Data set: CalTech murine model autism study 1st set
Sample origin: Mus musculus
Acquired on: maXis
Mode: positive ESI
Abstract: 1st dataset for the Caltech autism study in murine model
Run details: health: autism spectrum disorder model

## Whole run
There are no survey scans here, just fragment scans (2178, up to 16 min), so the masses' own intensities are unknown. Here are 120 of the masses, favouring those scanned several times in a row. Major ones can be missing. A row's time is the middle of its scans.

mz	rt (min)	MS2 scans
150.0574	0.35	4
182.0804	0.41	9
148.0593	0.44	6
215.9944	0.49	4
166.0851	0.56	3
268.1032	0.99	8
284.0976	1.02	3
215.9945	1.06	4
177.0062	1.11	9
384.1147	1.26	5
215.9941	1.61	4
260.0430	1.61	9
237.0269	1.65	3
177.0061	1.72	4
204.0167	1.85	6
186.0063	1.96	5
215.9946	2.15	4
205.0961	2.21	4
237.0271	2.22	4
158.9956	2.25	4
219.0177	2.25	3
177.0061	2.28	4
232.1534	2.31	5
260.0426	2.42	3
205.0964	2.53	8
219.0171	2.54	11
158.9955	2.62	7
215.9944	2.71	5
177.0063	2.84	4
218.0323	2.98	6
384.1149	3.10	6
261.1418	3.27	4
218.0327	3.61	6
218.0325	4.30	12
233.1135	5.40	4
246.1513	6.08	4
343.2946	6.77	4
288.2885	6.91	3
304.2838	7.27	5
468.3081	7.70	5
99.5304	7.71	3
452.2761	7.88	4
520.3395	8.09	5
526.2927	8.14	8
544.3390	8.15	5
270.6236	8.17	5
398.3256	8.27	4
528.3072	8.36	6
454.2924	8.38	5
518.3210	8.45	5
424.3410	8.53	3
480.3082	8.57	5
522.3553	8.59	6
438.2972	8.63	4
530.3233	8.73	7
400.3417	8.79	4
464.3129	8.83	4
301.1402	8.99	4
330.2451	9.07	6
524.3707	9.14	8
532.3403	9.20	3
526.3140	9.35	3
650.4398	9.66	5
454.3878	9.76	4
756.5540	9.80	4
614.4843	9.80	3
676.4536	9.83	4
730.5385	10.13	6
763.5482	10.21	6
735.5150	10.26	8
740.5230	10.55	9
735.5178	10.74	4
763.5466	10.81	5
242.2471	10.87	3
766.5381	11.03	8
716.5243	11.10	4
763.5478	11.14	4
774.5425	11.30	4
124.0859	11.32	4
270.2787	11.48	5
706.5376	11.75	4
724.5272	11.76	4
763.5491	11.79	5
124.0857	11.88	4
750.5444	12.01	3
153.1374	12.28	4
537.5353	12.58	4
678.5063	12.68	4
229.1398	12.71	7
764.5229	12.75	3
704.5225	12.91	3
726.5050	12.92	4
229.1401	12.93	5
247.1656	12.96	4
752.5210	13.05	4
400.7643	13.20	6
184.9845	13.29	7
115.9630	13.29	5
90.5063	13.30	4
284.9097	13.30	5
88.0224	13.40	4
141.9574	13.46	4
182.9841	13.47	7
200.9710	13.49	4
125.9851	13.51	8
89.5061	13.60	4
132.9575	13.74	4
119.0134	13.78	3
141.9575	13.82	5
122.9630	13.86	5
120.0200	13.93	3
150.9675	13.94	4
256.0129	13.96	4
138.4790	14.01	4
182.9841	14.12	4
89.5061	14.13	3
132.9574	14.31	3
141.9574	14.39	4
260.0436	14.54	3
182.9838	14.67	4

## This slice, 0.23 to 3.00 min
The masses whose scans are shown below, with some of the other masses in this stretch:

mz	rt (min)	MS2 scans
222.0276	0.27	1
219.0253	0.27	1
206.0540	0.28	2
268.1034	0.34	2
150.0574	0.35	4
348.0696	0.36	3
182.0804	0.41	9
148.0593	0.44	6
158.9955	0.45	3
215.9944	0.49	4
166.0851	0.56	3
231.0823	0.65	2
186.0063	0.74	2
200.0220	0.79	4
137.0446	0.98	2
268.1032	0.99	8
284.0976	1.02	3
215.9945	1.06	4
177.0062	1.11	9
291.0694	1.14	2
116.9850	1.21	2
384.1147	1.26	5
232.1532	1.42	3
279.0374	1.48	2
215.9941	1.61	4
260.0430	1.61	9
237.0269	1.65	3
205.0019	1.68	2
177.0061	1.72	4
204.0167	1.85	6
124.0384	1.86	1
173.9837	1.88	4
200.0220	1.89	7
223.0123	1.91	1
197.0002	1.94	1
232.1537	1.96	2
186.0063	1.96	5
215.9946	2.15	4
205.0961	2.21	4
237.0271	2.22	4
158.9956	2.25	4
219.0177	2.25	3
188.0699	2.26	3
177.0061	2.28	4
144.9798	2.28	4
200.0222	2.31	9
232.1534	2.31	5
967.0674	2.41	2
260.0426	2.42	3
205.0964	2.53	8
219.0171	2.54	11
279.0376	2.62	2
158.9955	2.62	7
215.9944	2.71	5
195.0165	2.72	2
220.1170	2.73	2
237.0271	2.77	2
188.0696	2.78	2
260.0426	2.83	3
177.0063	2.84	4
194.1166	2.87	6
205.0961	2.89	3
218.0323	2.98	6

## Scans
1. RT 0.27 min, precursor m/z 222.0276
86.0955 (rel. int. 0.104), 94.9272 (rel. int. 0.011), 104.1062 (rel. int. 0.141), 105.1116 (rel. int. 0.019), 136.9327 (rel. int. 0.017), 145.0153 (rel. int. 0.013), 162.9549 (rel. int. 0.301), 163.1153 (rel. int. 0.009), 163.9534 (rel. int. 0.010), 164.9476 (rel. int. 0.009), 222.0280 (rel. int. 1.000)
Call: Likely Phosphocholine, C[N+](C)(C)CCOP(=O)([O-])O (C5H14NO4P, [M+K]+). Confidence 0.77. Class: Organic phosphoric acids and derivatives.
Peak assignments: 222.0280 C5H14KNO4P+ precursor | 162.9549 C2H5KO4P+ (loss of C3H9N) | 104.1062 C5H14NO+ choline | 86.0955 C5H12N+
Structure candidates for C5H14NO4P [M+K]+, most likely first: 0.77 Phosphocholine, C[N+](C)(C)CCOP(=O)([O-])O | 0.23 none of these

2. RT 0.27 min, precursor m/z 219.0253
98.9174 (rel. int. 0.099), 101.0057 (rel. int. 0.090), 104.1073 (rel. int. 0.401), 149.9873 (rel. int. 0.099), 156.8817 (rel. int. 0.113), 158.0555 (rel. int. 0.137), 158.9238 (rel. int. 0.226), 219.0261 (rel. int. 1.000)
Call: Likely inorganic or metal-containing ion. A better scan would help confirm this. Confidence 0.65.

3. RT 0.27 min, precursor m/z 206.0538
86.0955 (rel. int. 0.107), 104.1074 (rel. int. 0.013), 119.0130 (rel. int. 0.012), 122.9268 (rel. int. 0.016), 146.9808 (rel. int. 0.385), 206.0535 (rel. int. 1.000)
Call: Appears at about the same time as scan 1, and together they fit one molecule, C5H14NO4P, as [M+K]+ there and [M+Na]+ here. Likely Phosphocholine, C[N+](C)(C)CCOP(=O)([O-])O (C5H14NO4P, [M+Na]+). Confidence 0.88. Class: Organic phosphoric acids and derivatives.
Peak assignments: 206.0535 C5H14NNaO4P+ precursor | 146.9808 C2H5NaO4P+ (loss of C3H9N) | 86.0955 C5H12N+
Structure candidates for C5H14NO4P [M+Na]+, most likely first: 0.88 Phosphocholine, C[N+](C)(C)CCOP(=O)([O-])O | 0.12 none of these

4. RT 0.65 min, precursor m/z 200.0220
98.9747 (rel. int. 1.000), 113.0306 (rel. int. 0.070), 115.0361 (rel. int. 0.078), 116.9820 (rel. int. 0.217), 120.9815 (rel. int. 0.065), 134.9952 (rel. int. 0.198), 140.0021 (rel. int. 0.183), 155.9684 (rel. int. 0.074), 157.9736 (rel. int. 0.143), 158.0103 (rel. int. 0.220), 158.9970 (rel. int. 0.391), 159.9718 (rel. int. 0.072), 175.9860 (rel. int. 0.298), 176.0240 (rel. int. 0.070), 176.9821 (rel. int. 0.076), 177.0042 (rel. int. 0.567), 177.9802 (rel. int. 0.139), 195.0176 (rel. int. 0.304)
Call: Likely calcium adduct ion: CaC6H10NO4+. Confidence 0.97.

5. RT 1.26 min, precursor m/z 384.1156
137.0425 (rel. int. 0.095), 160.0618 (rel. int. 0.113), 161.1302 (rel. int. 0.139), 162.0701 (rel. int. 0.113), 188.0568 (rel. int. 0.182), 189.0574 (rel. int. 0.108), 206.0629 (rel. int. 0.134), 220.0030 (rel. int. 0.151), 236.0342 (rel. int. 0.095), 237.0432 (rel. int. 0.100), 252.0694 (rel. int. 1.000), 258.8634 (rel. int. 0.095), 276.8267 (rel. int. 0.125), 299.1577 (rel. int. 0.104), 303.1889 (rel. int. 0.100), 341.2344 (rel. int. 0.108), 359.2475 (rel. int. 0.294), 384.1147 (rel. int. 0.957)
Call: Likely S-N6-succinyladenosine, O=C(O)CC(Nc1ncnc2c1ncn2C1OC(CO)C(O)C1O)C(=O)O (C14H17N5O8, [M+H]+). A better scan would help confirm this. Confidence 0.73.
Peak assignments: 384.1147 C14H18N5O8+ precursor | 252.0694 C8H14NO8+ | 160.0618 C7H6N5+
Structure candidates for C14H17N5O8 [M+H]+, most likely first: 0.73 S-N6-succinyladenosine, O=C(O)CC(Nc1ncnc2c1ncn2C1OC(CO)C(O)C1O)C(=O)O | 0.27 none of these

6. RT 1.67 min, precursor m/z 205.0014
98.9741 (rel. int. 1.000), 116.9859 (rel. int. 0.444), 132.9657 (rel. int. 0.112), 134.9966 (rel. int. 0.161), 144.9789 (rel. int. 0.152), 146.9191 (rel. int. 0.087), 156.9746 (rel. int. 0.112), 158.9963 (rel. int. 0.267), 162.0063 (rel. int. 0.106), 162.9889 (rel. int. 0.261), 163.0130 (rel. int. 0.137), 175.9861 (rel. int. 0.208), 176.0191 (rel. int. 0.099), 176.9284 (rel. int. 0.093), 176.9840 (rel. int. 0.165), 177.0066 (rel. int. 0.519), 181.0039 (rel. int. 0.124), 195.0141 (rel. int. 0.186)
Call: Best ion formula, uncertain: C6H6ClN2O4+. A better scan would help confirm this.

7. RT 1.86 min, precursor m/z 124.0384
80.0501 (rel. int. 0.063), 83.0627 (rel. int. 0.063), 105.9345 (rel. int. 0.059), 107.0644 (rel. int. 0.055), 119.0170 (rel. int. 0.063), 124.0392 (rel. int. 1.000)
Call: Best ion formula, uncertain: C6H6NO2+.

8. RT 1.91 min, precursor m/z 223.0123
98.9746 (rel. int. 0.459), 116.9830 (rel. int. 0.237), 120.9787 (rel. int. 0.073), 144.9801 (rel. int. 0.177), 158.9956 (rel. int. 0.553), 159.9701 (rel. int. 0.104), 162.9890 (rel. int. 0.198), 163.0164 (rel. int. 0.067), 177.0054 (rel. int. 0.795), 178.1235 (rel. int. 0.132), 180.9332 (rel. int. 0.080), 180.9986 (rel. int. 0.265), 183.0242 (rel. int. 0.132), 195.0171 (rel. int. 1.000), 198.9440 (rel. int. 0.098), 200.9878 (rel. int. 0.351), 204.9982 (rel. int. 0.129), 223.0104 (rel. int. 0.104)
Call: Mass differences fit CO to 195.0171, CH2O2 to 177.0054, CH2O2 + H2O to 158.9956. Candidate ion formulas, none certain: C6H8ClN2O5+, score 0.15. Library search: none.

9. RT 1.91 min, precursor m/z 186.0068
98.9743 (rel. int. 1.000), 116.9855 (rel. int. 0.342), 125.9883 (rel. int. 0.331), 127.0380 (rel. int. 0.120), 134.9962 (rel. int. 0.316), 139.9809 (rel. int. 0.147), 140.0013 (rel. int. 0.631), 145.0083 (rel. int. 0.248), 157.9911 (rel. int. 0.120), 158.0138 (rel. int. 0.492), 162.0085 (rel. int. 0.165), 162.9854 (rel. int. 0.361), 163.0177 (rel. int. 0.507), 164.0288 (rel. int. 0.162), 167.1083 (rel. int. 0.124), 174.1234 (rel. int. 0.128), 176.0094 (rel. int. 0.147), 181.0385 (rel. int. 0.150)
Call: Likely calcium adduct ion: CaC6H7N2ONa+. Confidence 0.91.

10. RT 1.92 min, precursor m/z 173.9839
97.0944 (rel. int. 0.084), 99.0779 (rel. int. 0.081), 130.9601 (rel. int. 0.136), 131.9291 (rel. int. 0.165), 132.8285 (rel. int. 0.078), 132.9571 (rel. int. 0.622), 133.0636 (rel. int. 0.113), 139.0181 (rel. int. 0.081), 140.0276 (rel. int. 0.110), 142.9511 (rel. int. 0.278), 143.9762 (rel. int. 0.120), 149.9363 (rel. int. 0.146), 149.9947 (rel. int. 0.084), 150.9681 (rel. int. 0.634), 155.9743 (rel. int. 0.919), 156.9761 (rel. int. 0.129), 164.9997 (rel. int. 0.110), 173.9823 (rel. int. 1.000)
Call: Likely inorganic or metal-containing ion. Confidence 0.80.

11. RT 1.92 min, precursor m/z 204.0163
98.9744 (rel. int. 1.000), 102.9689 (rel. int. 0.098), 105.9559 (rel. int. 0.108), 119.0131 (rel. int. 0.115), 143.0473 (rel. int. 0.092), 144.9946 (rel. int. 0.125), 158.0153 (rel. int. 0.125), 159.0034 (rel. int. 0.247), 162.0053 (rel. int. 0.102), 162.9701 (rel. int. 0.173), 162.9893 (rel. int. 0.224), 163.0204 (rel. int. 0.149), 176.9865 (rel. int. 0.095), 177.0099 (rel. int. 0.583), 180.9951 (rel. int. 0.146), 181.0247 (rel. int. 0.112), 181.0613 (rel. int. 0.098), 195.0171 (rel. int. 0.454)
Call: Mass differences fit C2H2O to 162.0053. Formula: undetermined. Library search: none.

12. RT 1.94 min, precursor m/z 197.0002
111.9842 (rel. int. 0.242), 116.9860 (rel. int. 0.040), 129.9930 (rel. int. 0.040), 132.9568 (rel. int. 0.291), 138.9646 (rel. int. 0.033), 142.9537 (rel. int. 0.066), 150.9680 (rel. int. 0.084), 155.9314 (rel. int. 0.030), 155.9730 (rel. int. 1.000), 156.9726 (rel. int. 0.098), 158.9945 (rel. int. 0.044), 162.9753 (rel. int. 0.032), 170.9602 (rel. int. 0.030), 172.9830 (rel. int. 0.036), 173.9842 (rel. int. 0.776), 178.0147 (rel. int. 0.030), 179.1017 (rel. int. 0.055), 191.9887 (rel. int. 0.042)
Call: Likely inorganic or metal-containing ion. Confidence 0.80.

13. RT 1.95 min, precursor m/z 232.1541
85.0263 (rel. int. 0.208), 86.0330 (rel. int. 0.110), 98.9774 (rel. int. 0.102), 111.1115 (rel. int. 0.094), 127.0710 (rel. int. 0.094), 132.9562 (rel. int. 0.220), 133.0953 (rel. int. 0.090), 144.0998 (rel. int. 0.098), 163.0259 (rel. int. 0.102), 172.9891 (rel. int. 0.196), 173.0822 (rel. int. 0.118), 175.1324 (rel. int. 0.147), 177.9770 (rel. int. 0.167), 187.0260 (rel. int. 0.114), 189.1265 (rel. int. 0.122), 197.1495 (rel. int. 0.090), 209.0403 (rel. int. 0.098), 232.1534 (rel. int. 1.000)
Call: Best ion formula, uncertain: C11H22NO4+.

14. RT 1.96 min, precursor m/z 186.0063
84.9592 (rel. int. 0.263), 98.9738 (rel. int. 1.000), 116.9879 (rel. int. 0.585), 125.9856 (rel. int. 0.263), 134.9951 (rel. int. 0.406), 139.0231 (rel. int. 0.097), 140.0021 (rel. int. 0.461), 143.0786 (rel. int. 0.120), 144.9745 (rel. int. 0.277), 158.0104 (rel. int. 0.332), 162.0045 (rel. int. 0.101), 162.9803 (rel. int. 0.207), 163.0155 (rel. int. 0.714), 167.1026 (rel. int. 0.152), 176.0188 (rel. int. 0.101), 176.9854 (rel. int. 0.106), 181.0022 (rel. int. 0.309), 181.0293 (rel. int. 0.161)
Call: Likely calcium adduct ion: CaC6H7N2ONa+. Confidence 0.81.

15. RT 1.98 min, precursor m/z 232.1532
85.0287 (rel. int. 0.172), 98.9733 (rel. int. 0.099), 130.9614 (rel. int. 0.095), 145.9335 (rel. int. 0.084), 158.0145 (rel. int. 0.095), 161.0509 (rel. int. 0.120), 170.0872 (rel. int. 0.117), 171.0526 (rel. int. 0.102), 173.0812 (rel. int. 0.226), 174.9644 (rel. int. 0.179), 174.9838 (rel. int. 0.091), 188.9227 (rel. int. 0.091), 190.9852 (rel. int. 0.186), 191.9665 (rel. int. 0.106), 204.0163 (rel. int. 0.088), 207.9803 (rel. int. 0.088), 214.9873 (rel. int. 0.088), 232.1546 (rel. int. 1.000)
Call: Ion formula C11H22NO4+; adduct and structure open. A better scan would help confirm this.

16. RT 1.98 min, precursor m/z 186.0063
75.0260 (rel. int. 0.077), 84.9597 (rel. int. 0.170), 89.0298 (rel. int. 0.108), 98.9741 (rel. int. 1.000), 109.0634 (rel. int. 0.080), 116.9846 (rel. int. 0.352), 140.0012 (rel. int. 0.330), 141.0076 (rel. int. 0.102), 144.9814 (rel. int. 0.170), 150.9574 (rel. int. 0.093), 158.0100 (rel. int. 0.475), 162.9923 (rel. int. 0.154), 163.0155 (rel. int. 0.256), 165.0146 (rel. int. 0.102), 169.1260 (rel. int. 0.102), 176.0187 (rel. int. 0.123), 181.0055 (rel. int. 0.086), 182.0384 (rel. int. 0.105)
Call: Likely calcium adduct ion: CaC6H7N2ONa+. Confidence 0.91.

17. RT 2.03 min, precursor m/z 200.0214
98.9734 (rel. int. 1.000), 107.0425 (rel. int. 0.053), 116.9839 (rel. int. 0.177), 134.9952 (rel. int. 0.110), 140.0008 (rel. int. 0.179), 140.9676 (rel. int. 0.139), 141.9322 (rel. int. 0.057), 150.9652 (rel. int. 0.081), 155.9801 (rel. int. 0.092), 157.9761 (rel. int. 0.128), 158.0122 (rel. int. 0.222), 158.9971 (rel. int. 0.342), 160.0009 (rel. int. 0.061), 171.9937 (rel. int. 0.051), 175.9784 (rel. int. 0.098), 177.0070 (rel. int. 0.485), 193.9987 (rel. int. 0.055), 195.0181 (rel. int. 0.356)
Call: Likely calcium adduct ion: CaC6H10NO4+. Confidence 0.97.

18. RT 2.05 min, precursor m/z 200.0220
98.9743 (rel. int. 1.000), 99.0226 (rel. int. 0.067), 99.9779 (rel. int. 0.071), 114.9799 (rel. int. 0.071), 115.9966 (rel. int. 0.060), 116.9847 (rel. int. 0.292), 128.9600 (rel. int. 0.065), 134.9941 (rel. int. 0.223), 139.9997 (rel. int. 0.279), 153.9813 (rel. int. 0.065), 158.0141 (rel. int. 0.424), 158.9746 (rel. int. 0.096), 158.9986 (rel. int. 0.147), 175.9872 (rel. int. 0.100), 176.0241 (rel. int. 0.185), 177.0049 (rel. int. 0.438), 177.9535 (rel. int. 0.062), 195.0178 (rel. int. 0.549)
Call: Likely calcium adduct ion: CaC6H10NO4+. Confidence 0.97.

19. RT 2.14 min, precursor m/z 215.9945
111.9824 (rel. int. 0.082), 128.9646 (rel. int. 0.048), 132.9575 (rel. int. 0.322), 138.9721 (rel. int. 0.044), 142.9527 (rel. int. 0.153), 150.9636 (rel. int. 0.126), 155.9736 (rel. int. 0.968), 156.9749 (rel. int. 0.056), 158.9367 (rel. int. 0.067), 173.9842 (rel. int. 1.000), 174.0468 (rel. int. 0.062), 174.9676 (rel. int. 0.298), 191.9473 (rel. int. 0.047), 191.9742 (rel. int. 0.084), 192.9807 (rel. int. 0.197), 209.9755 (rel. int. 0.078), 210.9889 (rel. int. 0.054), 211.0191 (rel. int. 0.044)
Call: Likely inorganic or metal-containing ion. Confidence 0.80.

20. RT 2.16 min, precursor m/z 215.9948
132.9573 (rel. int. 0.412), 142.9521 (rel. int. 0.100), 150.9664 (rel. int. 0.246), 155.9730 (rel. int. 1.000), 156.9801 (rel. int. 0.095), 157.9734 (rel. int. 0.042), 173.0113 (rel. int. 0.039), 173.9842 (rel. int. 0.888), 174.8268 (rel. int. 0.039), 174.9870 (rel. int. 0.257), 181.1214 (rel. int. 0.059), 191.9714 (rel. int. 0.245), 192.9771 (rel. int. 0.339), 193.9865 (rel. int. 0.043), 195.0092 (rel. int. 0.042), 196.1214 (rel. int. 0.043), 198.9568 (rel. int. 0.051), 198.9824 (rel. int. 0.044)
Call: Likely inorganic or metal-containing ion. Confidence 0.80.

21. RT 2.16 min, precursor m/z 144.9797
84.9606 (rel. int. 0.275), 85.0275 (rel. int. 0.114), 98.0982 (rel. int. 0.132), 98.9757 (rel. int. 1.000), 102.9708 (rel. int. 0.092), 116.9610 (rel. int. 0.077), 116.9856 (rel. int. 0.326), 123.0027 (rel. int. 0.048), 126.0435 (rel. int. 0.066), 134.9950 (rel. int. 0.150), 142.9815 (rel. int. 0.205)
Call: Likely inorganic or metal-containing ion. Confidence 0.80.

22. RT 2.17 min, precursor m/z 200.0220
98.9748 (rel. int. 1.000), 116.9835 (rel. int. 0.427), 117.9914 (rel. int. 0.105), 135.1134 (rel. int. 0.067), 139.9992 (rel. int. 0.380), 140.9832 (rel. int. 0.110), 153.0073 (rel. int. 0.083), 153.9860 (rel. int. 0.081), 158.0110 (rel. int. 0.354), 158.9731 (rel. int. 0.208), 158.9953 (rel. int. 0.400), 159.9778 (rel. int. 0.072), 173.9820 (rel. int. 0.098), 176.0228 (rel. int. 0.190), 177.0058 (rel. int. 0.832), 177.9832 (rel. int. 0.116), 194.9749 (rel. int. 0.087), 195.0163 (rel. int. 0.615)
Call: Likely calcium adduct ion: CaC6H10NO4+. Confidence 0.97.

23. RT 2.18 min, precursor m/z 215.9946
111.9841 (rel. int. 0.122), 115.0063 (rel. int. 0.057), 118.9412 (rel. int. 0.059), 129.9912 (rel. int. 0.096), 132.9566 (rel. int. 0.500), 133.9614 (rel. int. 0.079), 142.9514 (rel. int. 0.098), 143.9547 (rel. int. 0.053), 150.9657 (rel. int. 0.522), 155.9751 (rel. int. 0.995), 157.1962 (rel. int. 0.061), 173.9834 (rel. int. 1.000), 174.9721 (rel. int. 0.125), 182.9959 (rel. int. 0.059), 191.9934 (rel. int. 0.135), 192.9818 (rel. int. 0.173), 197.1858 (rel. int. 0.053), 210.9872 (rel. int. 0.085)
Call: Likely inorganic or metal-containing ion. Confidence 0.80.

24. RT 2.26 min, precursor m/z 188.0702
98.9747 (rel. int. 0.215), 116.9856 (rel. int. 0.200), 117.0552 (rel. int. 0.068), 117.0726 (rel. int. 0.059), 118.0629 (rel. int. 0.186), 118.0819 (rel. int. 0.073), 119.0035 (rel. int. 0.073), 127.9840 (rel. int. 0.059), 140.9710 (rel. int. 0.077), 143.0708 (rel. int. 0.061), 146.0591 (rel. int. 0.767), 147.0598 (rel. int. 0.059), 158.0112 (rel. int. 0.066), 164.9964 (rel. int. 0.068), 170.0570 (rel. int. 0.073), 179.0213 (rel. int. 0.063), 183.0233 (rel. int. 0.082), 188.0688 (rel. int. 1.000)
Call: Ion formula C11H10NO2+; adduct and structure open. Confidence 0.99.
Peak assignments: 188.0688 C11H10NO2+ precursor | 146.0591 C9H8NO+ (loss of C2H2O)

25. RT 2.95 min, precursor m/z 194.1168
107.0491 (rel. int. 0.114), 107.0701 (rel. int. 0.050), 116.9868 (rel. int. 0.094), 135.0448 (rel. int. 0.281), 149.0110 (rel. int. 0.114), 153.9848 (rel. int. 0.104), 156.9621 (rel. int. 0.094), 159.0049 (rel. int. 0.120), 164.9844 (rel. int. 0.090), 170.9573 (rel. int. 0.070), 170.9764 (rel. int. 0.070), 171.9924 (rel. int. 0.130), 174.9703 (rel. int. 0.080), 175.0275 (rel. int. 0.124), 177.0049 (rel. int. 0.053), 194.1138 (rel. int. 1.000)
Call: Formula: undetermined. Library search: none.

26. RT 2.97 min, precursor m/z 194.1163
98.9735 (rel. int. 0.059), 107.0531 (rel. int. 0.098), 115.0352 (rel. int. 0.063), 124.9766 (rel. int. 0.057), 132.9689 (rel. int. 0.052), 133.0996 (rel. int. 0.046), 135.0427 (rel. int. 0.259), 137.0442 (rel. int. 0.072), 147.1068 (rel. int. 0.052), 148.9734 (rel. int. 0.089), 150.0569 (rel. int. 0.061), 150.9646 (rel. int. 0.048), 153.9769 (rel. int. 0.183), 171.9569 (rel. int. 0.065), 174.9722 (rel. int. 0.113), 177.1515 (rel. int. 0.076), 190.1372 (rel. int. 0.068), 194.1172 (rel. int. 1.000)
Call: Best ion formula, uncertain: C11H16NO2+.

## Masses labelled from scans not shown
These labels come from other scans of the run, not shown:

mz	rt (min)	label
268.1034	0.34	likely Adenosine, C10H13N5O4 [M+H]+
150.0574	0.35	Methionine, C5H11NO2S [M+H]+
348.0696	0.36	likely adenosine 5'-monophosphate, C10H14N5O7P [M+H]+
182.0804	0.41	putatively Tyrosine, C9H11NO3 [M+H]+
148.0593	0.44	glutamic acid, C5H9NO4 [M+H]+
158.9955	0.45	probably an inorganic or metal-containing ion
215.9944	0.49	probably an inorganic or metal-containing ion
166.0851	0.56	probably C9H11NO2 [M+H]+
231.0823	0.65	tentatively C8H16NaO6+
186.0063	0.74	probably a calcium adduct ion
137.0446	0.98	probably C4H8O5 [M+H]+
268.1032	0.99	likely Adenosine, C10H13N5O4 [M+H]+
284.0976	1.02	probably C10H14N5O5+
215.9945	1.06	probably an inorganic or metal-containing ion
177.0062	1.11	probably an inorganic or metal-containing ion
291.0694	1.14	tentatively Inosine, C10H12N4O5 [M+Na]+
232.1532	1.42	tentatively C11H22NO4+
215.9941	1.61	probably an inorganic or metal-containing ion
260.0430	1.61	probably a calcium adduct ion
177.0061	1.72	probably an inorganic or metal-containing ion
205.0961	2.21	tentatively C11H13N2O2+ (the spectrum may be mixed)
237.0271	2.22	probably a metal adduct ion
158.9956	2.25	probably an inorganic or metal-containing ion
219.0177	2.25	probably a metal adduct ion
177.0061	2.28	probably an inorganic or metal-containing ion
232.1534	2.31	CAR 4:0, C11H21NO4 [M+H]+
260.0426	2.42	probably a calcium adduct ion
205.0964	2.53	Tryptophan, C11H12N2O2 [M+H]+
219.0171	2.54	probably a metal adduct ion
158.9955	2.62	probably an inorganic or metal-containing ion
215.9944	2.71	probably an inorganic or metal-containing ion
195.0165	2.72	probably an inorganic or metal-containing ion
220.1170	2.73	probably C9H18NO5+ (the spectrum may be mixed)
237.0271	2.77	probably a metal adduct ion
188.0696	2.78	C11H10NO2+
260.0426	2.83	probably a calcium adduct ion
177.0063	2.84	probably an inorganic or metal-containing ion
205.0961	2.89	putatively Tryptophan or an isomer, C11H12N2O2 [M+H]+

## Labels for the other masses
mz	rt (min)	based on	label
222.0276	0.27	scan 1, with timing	probably [M+K]+ of the molecule that gives 206.0540 (likely Phosphocholine)
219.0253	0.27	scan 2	probably an inorganic or metal-containing ion
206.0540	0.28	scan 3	likely Phosphocholine, C5H14NO4P [M+Na]+
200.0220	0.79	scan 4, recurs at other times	probably a calcium adduct ion (perhaps background, or a peak's tail)
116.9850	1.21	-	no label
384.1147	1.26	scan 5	likely S-N6-succinyladenosine, C14H17N5O8 [M+H]+
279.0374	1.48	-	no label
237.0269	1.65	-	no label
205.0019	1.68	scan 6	tentatively C6H6ClN2O4+
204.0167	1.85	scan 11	no label
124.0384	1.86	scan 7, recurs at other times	tentatively C6H6NO2+ (perhaps background, or a peak's tail)
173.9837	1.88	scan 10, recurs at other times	probably an inorganic or metal-containing ion (perhaps background, or a peak's tail)
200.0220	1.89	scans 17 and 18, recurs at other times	probably a calcium adduct ion (perhaps background, or a peak's tail)
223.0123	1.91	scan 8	no label
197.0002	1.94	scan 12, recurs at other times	probably an inorganic or metal-containing ion (perhaps background, or a peak's tail)
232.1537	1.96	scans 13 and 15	tentatively C11H22NO4+
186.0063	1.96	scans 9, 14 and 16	probably a calcium adduct ion
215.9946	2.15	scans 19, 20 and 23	probably an inorganic or metal-containing ion
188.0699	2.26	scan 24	C11H10NO2+
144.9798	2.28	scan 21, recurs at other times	probably an inorganic or metal-containing ion (perhaps background, or a peak's tail)
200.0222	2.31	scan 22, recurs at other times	probably a calcium adduct ion (perhaps background, or a peak's tail)
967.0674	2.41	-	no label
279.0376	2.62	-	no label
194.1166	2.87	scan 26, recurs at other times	tentatively C11H16NO2+ (perhaps background, or a peak's tail)
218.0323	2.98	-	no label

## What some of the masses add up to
- At 0.28 min, 2 masses probably come from one molecule, likely Phosphocholine (C5H14NO4P): 206.0540 [M+Na]+ and 222.0276 [M+K]+.